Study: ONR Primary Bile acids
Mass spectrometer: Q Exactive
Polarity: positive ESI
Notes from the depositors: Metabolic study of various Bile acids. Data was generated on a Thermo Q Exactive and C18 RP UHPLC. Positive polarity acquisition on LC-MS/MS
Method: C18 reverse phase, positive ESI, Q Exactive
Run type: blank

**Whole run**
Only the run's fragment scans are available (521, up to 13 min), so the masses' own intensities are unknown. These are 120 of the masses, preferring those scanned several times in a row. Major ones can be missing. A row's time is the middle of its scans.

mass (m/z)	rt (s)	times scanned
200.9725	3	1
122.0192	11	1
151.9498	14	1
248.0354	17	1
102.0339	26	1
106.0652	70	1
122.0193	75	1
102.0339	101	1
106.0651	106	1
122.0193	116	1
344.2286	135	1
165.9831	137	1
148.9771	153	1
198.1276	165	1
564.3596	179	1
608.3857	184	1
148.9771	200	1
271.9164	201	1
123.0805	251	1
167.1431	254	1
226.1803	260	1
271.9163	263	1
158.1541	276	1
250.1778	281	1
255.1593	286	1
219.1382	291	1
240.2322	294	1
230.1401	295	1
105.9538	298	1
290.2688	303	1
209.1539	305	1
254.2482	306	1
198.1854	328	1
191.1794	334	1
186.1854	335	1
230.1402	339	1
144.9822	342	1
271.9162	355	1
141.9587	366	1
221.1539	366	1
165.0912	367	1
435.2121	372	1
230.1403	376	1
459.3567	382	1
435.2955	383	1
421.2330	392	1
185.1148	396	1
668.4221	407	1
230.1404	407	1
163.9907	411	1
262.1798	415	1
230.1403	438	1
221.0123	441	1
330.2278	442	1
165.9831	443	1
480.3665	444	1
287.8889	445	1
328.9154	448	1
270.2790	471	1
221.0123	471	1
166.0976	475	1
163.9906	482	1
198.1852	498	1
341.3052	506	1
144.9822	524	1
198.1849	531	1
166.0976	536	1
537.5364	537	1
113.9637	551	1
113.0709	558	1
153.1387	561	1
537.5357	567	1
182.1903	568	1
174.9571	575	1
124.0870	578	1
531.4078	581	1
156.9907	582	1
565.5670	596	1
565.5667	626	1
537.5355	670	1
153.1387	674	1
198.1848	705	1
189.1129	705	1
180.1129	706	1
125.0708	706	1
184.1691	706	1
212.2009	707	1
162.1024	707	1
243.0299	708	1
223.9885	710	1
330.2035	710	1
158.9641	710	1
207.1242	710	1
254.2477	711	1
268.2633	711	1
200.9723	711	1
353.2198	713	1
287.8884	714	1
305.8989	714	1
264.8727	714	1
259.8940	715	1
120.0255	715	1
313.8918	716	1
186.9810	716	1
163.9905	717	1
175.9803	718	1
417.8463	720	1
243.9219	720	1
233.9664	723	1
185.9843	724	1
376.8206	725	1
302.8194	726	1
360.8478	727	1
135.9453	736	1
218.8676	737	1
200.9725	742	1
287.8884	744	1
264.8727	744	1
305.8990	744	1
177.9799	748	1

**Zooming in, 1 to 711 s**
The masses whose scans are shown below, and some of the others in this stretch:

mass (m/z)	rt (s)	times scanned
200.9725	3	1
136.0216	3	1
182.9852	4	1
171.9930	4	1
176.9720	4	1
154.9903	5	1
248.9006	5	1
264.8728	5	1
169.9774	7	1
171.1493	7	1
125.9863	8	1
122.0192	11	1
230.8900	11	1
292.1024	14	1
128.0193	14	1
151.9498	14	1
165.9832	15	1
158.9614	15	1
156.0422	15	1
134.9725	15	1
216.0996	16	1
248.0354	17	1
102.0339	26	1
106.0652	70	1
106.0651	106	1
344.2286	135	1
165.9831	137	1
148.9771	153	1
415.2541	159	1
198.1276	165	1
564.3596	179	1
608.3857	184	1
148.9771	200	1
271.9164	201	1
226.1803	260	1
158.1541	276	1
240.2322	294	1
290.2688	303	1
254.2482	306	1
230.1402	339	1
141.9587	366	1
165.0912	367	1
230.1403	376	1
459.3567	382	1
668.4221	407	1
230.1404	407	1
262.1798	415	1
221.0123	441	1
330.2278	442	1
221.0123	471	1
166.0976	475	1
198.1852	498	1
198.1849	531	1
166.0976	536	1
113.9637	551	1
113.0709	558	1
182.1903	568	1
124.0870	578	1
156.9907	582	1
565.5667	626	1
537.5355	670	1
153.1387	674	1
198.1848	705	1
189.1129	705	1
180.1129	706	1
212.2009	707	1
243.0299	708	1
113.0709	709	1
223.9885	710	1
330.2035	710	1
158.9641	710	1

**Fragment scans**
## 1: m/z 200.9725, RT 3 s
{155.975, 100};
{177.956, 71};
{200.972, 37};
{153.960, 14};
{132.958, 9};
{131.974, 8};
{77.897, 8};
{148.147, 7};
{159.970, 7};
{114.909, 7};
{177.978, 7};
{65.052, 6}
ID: Reads as inorganic or metal-containing ion.

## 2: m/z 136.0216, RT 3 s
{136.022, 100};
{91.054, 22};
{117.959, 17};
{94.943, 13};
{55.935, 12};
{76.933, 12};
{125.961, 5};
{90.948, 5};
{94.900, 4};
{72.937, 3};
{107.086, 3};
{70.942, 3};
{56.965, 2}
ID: Reads as inorganic or metal-containing ion.

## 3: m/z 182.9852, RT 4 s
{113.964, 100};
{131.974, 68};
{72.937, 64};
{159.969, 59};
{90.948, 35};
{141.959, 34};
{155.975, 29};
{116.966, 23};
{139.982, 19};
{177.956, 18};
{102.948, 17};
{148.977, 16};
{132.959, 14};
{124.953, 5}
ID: Reads as inorganic or metal-containing ion.

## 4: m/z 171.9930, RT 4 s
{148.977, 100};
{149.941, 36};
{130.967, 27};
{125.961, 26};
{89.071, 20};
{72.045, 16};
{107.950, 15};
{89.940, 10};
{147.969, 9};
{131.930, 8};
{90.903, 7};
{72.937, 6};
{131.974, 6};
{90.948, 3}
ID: Reads as inorganic or metal-containing ion.

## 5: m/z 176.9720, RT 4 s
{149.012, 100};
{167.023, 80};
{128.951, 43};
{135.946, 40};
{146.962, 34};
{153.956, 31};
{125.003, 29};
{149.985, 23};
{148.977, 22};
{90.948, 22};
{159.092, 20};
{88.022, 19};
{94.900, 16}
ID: Reads as inorganic or metal-containing ion.

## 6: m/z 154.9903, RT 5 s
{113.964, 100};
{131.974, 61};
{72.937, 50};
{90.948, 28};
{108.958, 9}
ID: Reads as inorganic or metal-containing ion.

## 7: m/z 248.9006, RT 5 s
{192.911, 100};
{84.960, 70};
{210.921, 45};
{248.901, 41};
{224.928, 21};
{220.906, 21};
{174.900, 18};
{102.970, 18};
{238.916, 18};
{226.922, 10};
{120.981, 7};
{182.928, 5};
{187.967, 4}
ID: Reads as inorganic or metal-containing ion.

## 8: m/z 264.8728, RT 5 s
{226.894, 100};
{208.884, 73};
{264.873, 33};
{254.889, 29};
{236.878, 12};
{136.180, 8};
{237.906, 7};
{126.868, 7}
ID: Reads as inorganic or metal-containing ion.

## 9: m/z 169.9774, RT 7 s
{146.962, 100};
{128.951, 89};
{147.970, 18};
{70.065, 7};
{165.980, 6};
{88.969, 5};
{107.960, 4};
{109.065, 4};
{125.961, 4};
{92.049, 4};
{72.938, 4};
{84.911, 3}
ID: Reads as inorganic or metal-containing ion.

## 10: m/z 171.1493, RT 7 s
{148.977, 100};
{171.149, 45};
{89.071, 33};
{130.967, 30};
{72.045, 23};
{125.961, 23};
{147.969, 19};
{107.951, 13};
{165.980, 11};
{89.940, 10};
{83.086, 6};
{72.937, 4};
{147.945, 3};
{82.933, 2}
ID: Best ion formula, uncertain: C9H19N2O+. Some main peaks are unassigned, so the spectrum may be mixed.

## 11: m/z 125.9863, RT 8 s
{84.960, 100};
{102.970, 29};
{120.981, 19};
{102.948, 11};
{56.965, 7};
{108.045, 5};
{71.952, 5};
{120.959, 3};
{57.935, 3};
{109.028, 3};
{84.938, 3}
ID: Reads as inorganic or metal-containing ion.

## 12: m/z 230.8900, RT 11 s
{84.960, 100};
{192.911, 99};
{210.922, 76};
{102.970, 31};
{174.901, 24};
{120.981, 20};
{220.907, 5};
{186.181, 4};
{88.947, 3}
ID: Reads as inorganic or metal-containing ion.

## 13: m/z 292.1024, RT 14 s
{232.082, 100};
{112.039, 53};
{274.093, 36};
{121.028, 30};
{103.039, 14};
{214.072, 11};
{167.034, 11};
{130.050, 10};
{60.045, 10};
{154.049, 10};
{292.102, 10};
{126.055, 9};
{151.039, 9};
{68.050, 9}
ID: Ion formula C11H18NO8+; adduct and structure open.
Annotated peaks:
  60.045: C2H6NO+
  68.050: C4H6N+
  103.039: C4H7O3+
  112.039: C5H6NO2+
  121.028: C7H5O2+
  126.055: C6H8NO2+
  130.050: C5H8NO3+
  151.039: C8H7O3+
  154.049: C7H8NO3+
  167.034: C8H7O4+
  214.072: C9H12NO5+ loss of C2H6O3
  232.082: C9H14NO6+ loss of C2H4O2
  274.093: C11H16NO7+ loss of H2O
  292.102: C11H18NO8+ (precursor)

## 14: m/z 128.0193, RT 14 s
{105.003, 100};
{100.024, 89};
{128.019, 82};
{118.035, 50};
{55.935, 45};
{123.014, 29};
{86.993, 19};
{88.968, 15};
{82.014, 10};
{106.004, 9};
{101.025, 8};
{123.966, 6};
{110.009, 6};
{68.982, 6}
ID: Reads as magnesium adduct ion (MgC3H6NO3+).

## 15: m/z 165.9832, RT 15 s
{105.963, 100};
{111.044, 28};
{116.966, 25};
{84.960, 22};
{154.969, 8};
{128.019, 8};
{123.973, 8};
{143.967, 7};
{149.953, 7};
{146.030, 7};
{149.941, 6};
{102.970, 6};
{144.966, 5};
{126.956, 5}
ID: Reads as inorganic or metal-containing ion.

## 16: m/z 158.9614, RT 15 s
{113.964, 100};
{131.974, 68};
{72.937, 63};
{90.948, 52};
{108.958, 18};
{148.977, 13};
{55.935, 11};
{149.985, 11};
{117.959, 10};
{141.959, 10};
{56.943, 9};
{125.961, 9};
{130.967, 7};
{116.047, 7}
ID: Reads as salt cluster ion.

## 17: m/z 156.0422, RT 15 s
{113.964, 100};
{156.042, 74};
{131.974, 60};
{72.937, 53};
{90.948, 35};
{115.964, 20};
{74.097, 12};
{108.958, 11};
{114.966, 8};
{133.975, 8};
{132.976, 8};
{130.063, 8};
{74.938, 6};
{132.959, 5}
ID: Reads as inorganic or metal-containing ion. A better scan would help confirm this.

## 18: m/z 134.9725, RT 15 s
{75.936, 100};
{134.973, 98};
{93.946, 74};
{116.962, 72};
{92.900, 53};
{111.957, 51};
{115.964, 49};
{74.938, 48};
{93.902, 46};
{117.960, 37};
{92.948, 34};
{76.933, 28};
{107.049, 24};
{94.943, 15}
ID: Reads as inorganic or metal-containing ion.

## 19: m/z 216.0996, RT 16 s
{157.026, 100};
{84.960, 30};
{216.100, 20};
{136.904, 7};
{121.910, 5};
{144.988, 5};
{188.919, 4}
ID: C11H15NNaO2+; most likely C11H15NO2 as [M+Na]+. No structure assigned.
Annotated peaks:
  157.026: C8H6NaO2+ loss of C3H9N
  216.100: C11H15NNaO2+ (precursor)

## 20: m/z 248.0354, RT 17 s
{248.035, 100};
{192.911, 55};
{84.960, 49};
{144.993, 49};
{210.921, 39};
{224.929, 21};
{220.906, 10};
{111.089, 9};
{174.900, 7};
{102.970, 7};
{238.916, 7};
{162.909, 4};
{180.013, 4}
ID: Reads as inorganic or metal-containing ion.

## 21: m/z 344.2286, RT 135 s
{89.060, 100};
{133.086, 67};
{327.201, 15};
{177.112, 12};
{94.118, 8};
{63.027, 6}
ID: Best structure, with high confidence: heptaethylene glycol, OCCOCCOCCOCCOCCOCCOCCO (C14H30O8, [M+NH4]+).
Ranked candidates for C14H30O8 [M+NH4]+:
  95% heptaethylene glycol, OCCOCCOCCOCCOCCOCCOCCO
  5% other
Annotated peaks:
  89.060: C4H9O2+ (*CCOCCO)
  133.086: C6H13O3+ (*CCOCCOCCO)
  177.112: C8H17O4+ (*CCOCCOCCOCCO)
  327.201: C14H31O8+ loss of NH3

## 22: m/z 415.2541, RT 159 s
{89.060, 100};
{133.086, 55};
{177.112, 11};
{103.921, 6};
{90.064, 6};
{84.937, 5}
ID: Best structure, with high confidence: Nonaethylene glycol, OCCOCCOCCOCCOCCOCCOCCOCCOCCO (C18H38O10, [M+H]+). Likely class: Organooxygen compounds.
Ranked candidates for C18H38O10 [M+H]+:
  91% Nonaethylene glycol, OCCOCCOCCOCCOCCOCCOCCOCCOCCO
  9% other
Annotated peaks:
  89.060: C4H9O2+ (*CCOCCO)
  133.086: C6H13O3+ (*CCOCCOCCO)
  177.112: C8H17O4+ (*CCOCCOCCOCCO)

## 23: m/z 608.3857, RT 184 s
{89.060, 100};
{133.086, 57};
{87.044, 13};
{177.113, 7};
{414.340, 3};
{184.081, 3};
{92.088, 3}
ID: Best structure, with high confidence: HO-PEG13-OH, OCCOCCOCCOCCOCCOCCOCCOCCOCCOCCOCCOCCOCCO (C26H54O14, [M+NH4]+). Likely class: Organooxygen compounds.
Ranked candidates for C26H54O14 [M+NH4]+:
  97% HO-PEG13-OH, OCCOCCOCCOCCOCCOCCOCCOCCOCCOCCOCCOCCOCCO
  3% other
Annotated peaks:
  87.044: C4H7O2+
  89.060: C4H9O2+ (*CCOCCO)
  133.086: C6H13O3+ (*CCOCCOCCO)
  177.113: C8H17O4+ (*CCOCCOCCOCCO)

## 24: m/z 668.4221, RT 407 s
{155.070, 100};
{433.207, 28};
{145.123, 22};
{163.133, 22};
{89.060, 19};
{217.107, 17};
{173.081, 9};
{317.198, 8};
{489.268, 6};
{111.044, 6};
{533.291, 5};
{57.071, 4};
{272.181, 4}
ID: C32H62NO13+; most likely C32H58O13 as [M+NH4]+. No structure assigned. Likely class: Carboxylic acids and derivatives.
Ranked candidates for C32H58O13 [M+NH4]+:
  20% CCCCOCCOCCOC(=O)CCCCC(=O)OCCOCCOC(=O)CCCCC(=O)OCCOCCOCCCC (in silico)
  80% other
Annotated peaks:
  57.071: C4H9+
  89.060: C4H9O2+
  111.044: C6H7O2+
  145.123: C8H17O2+
  155.070: C8H11O3+
  163.133: C8H19O3+
  173.081: C8H13O4+
  217.107: C10H17O5+

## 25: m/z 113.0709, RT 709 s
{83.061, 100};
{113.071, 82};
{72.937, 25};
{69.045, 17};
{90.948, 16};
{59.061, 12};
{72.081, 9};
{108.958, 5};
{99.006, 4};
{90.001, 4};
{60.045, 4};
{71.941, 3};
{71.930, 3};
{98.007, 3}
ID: Ion formula C5H9N2O+; adduct and structure open.
Annotated peaks:
  59.061: C2H7N2+ loss of C3H2O
  69.045: C3H5N2+ loss of C2H4O
  83.061: C4H7N2+ loss of CH2O
  113.071: C5H9N2O+ (precursor)

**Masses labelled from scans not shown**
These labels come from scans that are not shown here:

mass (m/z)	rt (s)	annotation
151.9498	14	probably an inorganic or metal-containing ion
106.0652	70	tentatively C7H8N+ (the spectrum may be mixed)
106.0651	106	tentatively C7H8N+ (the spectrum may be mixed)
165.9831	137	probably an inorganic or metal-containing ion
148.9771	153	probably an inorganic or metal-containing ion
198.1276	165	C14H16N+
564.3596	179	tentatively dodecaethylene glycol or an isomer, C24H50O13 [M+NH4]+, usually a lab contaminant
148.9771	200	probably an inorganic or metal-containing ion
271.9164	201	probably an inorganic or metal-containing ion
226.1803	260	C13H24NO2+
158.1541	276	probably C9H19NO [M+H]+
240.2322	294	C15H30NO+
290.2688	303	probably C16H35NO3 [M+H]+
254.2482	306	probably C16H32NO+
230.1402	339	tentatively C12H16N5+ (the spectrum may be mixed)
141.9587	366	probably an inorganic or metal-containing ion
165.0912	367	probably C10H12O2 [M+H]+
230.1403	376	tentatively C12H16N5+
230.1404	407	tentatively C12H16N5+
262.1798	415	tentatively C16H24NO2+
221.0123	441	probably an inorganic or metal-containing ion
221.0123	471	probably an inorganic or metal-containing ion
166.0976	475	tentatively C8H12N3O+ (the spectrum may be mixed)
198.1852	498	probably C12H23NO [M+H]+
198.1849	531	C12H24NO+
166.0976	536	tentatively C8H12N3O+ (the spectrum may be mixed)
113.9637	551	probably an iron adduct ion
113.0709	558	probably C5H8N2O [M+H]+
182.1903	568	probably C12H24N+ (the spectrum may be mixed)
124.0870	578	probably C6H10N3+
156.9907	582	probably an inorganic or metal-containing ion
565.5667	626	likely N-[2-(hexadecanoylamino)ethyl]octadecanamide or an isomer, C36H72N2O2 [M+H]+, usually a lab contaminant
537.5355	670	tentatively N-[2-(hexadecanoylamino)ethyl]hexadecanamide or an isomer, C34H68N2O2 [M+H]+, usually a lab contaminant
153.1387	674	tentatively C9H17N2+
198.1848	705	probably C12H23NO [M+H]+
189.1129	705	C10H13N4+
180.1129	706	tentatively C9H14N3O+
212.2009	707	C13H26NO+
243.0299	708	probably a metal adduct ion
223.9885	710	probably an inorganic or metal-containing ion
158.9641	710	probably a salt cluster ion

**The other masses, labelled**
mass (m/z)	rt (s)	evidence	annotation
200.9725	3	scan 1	probably an inorganic or metal-containing ion
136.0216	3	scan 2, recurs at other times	probably an inorganic or metal-containing ion (perhaps background, or a peak's tail)
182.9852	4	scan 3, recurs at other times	probably an inorganic or metal-containing ion (perhaps background, or a peak's tail)
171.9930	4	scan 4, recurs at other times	probably an inorganic or metal-containing ion (perhaps background, or a peak's tail)
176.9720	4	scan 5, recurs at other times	probably an inorganic or metal-containing ion (perhaps background, or a peak's tail)
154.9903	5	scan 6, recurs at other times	probably an inorganic or metal-containing ion (perhaps background, or a peak's tail)
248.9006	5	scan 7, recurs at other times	probably an inorganic or metal-containing ion (perhaps background, or a peak's tail)
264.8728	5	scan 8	probably an inorganic or metal-containing ion
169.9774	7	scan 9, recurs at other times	probably an inorganic or metal-containing ion (perhaps background, or a peak's tail)
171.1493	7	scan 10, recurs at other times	tentatively C9H19N2O+ (the spectrum may be mixed) (perhaps background, or a peak's tail)
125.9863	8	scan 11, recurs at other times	probably an inorganic or metal-containing ion (perhaps background, or a peak's tail)
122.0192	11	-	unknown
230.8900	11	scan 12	probably an inorganic or metal-containing ion
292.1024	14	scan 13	C11H18NO8+
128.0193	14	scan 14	probably a magnesium adduct ion
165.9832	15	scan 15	probably an inorganic or metal-containing ion
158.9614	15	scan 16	probably a salt cluster ion
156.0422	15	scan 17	probably an inorganic or metal-containing ion
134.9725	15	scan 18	probably an inorganic or metal-containing ion
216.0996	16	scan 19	probably C11H15NO2 [M+Na]+
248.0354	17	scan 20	probably an inorganic or metal-containing ion
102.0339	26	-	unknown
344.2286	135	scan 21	heptaethylene glycol, C14H30O8 [M+NH4]+, usually a lab contaminant
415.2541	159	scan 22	Nonaethylene glycol, C18H38O10 [M+H]+, usually a lab contaminant
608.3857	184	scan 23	HO-PEG13-OH, C26H54O14 [M+NH4]+, usually a lab contaminant
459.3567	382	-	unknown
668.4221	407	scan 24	probably C32H58O13 [M+NH4]+
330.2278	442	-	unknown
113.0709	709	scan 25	C5H9N2O+
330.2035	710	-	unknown